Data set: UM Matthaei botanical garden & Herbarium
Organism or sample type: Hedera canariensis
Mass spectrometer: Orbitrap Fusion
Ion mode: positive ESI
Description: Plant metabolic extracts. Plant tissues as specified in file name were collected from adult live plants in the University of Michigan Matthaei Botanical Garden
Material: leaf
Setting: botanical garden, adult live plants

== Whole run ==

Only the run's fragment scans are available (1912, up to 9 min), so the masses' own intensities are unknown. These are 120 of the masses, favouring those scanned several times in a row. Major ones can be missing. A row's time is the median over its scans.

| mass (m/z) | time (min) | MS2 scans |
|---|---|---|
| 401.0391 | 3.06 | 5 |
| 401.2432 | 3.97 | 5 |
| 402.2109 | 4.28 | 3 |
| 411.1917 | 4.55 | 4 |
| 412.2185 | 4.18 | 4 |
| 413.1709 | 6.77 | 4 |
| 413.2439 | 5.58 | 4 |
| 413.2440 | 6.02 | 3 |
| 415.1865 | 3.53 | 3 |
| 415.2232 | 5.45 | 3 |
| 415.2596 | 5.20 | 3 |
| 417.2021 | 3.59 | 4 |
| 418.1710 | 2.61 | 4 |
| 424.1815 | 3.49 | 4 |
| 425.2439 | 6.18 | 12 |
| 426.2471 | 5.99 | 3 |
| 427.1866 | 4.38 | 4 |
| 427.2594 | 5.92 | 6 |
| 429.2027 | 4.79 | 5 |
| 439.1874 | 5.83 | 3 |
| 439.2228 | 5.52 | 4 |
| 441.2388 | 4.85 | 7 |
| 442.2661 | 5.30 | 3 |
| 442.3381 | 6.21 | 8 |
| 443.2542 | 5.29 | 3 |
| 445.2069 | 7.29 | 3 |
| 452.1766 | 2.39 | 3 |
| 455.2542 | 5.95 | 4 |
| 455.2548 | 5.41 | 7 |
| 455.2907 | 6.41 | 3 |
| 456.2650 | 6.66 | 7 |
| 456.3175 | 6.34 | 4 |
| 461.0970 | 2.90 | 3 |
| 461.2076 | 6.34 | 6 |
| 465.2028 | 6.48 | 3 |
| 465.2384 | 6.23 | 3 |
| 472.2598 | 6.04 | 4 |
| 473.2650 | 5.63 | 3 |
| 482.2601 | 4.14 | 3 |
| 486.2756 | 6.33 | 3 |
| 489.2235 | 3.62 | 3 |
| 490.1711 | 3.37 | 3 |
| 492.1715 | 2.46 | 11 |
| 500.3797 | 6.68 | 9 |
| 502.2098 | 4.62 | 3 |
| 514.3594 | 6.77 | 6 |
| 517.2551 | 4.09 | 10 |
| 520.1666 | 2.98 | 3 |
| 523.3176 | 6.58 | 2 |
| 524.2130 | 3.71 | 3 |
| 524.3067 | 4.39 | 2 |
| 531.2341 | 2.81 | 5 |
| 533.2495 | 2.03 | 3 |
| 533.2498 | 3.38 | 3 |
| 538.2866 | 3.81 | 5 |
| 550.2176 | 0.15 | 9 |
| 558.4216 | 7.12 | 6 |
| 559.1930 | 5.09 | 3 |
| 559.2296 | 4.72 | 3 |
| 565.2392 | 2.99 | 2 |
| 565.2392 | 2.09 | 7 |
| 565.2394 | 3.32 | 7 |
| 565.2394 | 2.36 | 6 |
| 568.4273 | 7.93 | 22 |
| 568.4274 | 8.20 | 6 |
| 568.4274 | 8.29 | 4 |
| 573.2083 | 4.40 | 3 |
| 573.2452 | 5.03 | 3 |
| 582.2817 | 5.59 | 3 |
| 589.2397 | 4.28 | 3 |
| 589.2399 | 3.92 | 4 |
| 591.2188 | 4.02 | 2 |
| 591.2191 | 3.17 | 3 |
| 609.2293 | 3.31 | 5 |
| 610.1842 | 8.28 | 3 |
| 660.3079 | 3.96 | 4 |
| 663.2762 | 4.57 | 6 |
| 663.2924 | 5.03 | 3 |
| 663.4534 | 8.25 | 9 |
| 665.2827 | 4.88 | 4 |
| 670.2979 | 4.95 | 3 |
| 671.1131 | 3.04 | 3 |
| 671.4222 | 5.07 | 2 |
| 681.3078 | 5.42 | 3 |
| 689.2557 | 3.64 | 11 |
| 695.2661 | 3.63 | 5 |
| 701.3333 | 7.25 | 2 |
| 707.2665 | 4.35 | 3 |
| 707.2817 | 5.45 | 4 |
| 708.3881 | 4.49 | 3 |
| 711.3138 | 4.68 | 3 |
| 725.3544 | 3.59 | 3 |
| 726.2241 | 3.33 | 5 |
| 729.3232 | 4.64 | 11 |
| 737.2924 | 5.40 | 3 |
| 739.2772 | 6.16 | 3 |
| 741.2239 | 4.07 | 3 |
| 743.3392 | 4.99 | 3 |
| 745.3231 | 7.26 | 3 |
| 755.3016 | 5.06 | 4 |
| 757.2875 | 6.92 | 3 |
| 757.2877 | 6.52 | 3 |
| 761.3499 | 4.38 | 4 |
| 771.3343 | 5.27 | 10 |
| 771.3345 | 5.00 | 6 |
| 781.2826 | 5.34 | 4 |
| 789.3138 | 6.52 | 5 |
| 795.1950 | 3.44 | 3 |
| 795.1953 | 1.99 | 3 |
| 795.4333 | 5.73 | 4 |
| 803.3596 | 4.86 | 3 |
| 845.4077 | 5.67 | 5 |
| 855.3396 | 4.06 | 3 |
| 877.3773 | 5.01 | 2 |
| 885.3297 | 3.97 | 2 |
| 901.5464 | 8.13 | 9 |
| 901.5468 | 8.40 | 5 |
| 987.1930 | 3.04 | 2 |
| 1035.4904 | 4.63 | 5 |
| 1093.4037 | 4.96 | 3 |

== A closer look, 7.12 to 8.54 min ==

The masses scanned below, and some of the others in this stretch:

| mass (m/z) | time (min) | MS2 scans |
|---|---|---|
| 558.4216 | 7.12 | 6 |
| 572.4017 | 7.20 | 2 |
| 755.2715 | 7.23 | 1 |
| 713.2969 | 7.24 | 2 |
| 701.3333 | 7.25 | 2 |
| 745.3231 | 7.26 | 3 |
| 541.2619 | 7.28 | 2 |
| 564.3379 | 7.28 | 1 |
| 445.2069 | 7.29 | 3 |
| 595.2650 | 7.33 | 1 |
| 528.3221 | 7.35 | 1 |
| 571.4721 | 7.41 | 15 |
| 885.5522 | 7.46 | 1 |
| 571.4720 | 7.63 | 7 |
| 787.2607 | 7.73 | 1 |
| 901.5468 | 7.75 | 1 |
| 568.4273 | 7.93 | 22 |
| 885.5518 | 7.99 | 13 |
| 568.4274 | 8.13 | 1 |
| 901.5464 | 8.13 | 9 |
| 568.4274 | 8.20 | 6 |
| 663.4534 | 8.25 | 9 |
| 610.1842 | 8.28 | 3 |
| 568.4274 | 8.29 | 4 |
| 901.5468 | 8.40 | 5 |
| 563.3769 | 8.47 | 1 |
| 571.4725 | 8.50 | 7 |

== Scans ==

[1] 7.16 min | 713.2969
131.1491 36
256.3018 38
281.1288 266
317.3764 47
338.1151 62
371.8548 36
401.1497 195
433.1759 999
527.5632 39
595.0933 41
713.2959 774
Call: Ion formula probably C42H41N4O7+.

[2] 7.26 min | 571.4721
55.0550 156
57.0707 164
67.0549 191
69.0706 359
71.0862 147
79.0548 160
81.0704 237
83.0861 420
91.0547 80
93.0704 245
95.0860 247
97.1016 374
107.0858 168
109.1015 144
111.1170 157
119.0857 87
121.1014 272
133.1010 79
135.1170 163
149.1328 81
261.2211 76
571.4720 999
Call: Assigned product ions: 121.1014 C9H13+, 97.1016 C7H13+, 95.0860 C7H11+, 93.0704 C7H9+, 83.0861 C6H11+, 69.0706 C5H9+. Ion formula probably C37H63O4+.

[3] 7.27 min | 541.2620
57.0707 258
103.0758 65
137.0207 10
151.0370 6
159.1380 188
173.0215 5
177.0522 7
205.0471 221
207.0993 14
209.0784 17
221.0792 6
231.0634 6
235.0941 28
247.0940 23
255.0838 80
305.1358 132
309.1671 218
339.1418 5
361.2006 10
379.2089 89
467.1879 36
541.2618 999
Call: Peaks explained: 205.0471 C9H10NaO4+, 57.0707 C4H9+. [M+Na]+ of C25H42O11; a weak lead is C=CC1C(OC2OC(CO)C(O)C(O)C2O)OC=C(C(=O)OC)C1CC(OCCCC)OCCCC or something close to it.

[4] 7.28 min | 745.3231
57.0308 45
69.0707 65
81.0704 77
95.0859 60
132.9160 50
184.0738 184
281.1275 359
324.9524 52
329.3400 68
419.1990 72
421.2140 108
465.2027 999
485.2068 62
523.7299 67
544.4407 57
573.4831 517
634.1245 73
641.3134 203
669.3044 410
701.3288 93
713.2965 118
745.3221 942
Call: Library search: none. No confident formula. Precursor loses CH4O to 713.2965. Fragments with one fitting formula: 95.0859 C7H11+, 81.0704 C6H9+.

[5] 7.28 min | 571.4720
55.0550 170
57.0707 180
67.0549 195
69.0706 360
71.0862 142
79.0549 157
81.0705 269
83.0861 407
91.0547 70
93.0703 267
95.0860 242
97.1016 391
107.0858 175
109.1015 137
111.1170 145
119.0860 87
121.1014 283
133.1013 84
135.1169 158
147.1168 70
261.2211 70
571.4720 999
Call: Peaks explained: 97.1016 C7H13+, 83.0861 C6H11+. Ion formula probably C37H63O4+.

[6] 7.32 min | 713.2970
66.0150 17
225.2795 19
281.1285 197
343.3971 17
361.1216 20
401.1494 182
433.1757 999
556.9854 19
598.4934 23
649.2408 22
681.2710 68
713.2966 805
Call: Ion formula probably C42H41N4O7+.

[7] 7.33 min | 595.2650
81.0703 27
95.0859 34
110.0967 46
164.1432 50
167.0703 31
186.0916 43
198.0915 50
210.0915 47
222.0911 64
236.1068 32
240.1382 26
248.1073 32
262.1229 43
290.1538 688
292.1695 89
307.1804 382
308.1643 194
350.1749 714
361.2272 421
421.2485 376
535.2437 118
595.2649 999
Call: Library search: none. Formula candidates: C32H39N2O9+, score 0.21. Precursor loses C2H4O2 to 535.2437. Fragments with one fitting formula: 164.1432 C11H18N+, 110.0967 C7H12N+.

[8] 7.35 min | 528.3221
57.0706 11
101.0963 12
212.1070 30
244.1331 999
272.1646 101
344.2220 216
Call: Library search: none. Formula candidates: C33H42N3O3+, score 0.47.

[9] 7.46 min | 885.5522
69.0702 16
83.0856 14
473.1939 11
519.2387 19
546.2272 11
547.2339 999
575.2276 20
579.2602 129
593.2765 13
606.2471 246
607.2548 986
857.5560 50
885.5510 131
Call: Assigned product ions: 857.5560 C54H73N4O5+, 607.2548 C35H35N4O6+, 579.2602 C34H35N4O5+, 547.2339 C33H31N4O4+. [M+H]+ of C55H72N4O6; a weak lead is Pheophytin-b, C=Cc1c(C)c2cc3nc(c4c5[nH]c(cc6nc(cc1[nH]2)C(C=O)=C6CC)c(C)c5C(=O)C4C(=O)OC)C(CCC(=O)OCC=C(C)CCCC(C)CCCC(C)CCCC(C)C)C3C or something close to it.

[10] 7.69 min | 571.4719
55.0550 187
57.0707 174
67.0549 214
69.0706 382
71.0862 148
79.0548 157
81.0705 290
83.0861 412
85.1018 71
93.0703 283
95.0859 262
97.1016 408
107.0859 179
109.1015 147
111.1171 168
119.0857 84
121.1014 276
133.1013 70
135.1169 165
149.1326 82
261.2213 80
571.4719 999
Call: Ion formula probably C37H63O4+.

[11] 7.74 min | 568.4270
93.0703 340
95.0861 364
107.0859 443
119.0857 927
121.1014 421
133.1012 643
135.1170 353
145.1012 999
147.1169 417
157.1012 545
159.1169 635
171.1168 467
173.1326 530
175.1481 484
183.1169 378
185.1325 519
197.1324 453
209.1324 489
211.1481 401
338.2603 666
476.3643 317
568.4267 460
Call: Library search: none. Formula candidates: C38H54N3O+, score 0.15. Fragments with one fitting formula: 159.1169 C12H15+, 157.1012 C12H13+, 145.1012 C11H13+, 133.1012 C10H13+, 119.0857 C9H11+.

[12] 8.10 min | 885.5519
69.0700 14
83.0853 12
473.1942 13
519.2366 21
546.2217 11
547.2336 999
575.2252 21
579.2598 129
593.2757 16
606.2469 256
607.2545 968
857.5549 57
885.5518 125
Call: [M+H]+ of C55H72N4O6; a weak lead is Pheophytin-b, C=Cc1c(C)c2cc3nc(c4c5[nH]c(cc6nc(cc1[nH]2)C(C=O)=C6CC)c(C)c5C(=O)C4C(=O)OC)C(CCC(=O)OCC=C(C)CCCC(C)CCCC(C)CCCC(C)C)C3C or something close to it.

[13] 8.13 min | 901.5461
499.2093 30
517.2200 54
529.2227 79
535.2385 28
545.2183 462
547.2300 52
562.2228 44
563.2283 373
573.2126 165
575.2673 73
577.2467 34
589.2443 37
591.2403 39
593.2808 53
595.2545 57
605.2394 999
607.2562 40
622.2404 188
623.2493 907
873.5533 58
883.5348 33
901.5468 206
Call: Ion formula probably C55H73N4O7+.
Chance of each structure for C55H72N4O7 [M+H]+:
  C=Cc1c(C)c2cc3nc(c4c5[nH]c(cc6nc(cc1[nH]2)C(C=O)=C6CC)c(C)c5C(=O)C4(O)C(=O)OC)C(CCC(=O)OCC=C(C)CCCC(C)CCCC(C)CCCC(C)C)C3C: 0.43
  not listed: 0.57

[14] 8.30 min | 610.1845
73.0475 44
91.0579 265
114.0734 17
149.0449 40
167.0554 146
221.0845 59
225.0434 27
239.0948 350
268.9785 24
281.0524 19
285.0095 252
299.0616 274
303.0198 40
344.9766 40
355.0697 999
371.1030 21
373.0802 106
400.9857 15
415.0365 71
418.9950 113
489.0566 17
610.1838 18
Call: Reads as siloxane background ion.

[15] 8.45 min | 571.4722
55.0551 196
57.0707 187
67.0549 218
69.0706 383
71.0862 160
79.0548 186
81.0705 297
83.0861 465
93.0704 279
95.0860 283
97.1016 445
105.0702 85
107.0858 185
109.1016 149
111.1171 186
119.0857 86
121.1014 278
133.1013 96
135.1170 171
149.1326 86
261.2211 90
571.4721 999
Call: Ion formula probably C37H63O4+.

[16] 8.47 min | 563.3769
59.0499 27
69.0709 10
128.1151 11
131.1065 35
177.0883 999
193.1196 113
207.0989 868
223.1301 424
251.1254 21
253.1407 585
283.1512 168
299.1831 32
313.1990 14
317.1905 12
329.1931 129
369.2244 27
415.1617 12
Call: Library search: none. Formula candidates: C27H56NaO10+, score 0.66. Top candidate: [M+Na]+ of C27H56O10.

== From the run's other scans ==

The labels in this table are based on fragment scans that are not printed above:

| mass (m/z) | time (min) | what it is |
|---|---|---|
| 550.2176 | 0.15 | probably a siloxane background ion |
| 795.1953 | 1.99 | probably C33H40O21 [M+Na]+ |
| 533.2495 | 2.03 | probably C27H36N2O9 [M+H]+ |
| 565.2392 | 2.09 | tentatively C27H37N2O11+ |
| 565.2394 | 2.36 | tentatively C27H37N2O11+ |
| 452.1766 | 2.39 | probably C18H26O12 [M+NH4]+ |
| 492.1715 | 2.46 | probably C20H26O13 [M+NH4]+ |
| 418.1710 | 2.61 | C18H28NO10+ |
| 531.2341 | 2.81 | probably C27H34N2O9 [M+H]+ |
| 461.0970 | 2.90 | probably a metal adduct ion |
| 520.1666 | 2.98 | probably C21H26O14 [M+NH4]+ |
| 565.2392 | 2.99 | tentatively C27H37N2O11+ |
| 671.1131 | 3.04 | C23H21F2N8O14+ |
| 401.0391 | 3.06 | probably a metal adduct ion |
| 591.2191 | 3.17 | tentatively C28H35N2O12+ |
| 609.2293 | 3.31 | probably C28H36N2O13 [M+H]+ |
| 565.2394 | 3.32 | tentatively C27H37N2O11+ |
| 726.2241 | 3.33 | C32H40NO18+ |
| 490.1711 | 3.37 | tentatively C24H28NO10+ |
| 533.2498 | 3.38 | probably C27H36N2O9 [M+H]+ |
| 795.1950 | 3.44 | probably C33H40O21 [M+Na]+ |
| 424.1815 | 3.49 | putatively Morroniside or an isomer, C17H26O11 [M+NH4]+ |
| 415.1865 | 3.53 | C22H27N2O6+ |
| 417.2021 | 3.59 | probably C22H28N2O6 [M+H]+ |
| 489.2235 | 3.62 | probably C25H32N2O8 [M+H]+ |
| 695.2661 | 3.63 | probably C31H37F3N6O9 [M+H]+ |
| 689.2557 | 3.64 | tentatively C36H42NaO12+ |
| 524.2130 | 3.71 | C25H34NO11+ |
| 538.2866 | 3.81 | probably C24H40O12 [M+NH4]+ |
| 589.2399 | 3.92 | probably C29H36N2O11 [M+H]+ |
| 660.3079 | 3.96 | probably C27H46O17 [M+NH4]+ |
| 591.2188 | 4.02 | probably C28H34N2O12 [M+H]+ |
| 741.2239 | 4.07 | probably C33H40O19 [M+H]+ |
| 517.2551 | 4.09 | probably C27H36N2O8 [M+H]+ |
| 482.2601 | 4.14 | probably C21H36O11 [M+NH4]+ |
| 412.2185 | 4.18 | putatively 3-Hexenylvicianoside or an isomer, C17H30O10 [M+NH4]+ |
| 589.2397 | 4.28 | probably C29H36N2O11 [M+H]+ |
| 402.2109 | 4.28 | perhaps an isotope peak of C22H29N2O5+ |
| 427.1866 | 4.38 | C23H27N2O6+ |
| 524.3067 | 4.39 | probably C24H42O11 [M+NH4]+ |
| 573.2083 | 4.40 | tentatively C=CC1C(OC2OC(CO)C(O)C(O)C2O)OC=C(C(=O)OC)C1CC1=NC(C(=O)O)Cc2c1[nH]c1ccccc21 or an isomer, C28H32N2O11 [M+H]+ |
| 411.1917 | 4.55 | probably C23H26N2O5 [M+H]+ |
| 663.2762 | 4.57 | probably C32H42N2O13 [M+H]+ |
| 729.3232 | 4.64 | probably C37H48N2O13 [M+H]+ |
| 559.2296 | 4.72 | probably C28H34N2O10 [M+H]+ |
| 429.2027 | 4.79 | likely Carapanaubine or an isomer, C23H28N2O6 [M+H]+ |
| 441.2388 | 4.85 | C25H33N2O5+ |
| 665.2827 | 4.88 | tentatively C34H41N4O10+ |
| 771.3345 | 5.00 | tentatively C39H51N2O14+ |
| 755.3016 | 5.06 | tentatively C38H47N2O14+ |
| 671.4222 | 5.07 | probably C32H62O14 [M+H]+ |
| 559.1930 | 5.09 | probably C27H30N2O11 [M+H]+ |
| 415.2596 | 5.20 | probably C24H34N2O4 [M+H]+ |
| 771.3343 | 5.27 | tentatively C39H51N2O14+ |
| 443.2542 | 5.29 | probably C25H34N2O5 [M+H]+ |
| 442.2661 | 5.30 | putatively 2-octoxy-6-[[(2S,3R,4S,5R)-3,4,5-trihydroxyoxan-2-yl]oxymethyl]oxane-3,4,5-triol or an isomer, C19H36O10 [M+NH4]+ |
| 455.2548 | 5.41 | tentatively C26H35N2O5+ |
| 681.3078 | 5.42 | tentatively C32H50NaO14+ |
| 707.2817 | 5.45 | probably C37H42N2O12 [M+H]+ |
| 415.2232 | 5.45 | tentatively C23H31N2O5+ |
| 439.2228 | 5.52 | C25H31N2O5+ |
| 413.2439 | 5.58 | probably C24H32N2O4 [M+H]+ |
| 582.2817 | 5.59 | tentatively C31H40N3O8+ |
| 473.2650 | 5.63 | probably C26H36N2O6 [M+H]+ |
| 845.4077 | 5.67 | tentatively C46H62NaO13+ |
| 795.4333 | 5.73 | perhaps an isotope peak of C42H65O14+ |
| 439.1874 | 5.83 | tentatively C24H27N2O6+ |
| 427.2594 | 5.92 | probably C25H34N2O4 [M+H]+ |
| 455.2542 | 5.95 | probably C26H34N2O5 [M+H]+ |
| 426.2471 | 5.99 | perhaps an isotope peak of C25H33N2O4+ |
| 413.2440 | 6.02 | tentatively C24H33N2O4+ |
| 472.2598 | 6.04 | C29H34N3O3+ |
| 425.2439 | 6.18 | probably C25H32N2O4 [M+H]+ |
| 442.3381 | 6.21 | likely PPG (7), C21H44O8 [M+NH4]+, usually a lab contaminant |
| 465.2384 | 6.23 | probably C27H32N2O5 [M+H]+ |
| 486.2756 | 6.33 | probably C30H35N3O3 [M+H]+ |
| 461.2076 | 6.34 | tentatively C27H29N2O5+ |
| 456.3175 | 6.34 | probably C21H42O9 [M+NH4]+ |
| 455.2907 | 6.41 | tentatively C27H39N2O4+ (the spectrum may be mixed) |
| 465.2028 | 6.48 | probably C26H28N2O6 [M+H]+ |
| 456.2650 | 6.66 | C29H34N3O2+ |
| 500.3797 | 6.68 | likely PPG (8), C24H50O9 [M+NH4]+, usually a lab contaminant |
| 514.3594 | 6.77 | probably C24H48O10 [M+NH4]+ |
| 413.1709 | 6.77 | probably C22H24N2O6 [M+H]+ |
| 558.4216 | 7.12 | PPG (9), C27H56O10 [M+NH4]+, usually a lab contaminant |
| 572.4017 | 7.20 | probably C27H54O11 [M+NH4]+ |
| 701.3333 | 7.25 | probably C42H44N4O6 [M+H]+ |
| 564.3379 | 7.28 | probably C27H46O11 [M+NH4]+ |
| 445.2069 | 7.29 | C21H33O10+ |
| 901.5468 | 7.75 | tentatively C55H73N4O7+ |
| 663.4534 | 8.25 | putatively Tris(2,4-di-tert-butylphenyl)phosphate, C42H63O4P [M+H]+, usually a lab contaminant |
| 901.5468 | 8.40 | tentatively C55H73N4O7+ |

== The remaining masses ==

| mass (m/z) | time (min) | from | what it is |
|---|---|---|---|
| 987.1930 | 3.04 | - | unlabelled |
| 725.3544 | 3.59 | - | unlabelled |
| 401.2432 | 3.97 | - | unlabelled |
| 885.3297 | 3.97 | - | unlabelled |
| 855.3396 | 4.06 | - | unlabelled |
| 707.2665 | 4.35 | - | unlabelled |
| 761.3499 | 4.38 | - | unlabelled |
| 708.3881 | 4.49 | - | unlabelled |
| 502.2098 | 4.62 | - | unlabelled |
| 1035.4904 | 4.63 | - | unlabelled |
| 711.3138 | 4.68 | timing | probably [M+H-H2O]+ of the molecule that gives 729.3232 (C37H48N2O13) |
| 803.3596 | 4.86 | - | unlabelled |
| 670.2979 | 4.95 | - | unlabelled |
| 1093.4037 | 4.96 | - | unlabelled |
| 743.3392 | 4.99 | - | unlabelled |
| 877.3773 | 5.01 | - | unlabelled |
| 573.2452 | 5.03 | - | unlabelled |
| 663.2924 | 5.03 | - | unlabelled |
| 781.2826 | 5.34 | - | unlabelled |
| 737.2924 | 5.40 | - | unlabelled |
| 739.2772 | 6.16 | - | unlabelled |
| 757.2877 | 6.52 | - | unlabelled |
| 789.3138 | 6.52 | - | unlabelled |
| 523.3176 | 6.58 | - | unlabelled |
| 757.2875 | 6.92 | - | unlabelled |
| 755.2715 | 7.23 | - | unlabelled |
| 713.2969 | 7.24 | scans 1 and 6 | tentatively C42H41N4O7+ |
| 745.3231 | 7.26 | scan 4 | unlabelled |
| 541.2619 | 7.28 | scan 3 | tentatively C=CC1C(OC2OC(CO)C(O)C(O)C2O)OC=C(C(=O)OC)C1CC(OCCCC)OCCCC or an isomer, C25H42O11 [M+Na]+ |
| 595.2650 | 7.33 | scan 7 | unlabelled |
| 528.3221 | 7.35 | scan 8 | unlabelled |
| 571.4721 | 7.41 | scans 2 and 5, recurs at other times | tentatively C37H63O4+ (perhaps background, or a peak's tail) |
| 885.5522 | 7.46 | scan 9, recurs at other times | tentatively Pheophytin-b or an isomer, C55H72N4O6 [M+H]+ (perhaps background, or a peak's tail) |
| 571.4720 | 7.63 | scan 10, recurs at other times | tentatively C37H63O4+ (perhaps background, or a peak's tail) |
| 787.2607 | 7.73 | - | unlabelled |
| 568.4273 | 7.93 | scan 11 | unlabelled |
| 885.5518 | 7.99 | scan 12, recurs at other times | tentatively Pheophytin-b or an isomer, C55H72N4O6 [M+H]+ (perhaps background, or a peak's tail) |
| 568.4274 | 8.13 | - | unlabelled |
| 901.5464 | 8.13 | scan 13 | tentatively C55H73N4O7+ |
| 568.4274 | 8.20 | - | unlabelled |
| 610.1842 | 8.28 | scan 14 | probably a siloxane background ion |
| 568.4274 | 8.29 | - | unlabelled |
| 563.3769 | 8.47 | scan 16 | unlabelled |
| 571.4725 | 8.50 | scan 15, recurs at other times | tentatively C37H63O4+ (perhaps background, or a peak's tail) |

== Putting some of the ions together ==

- At 4.64 min, 2 masses probably come from one molecule, C37H48N2O13: 729.3232 [M+H]+ and 711.3138 [M+H-H2O]+.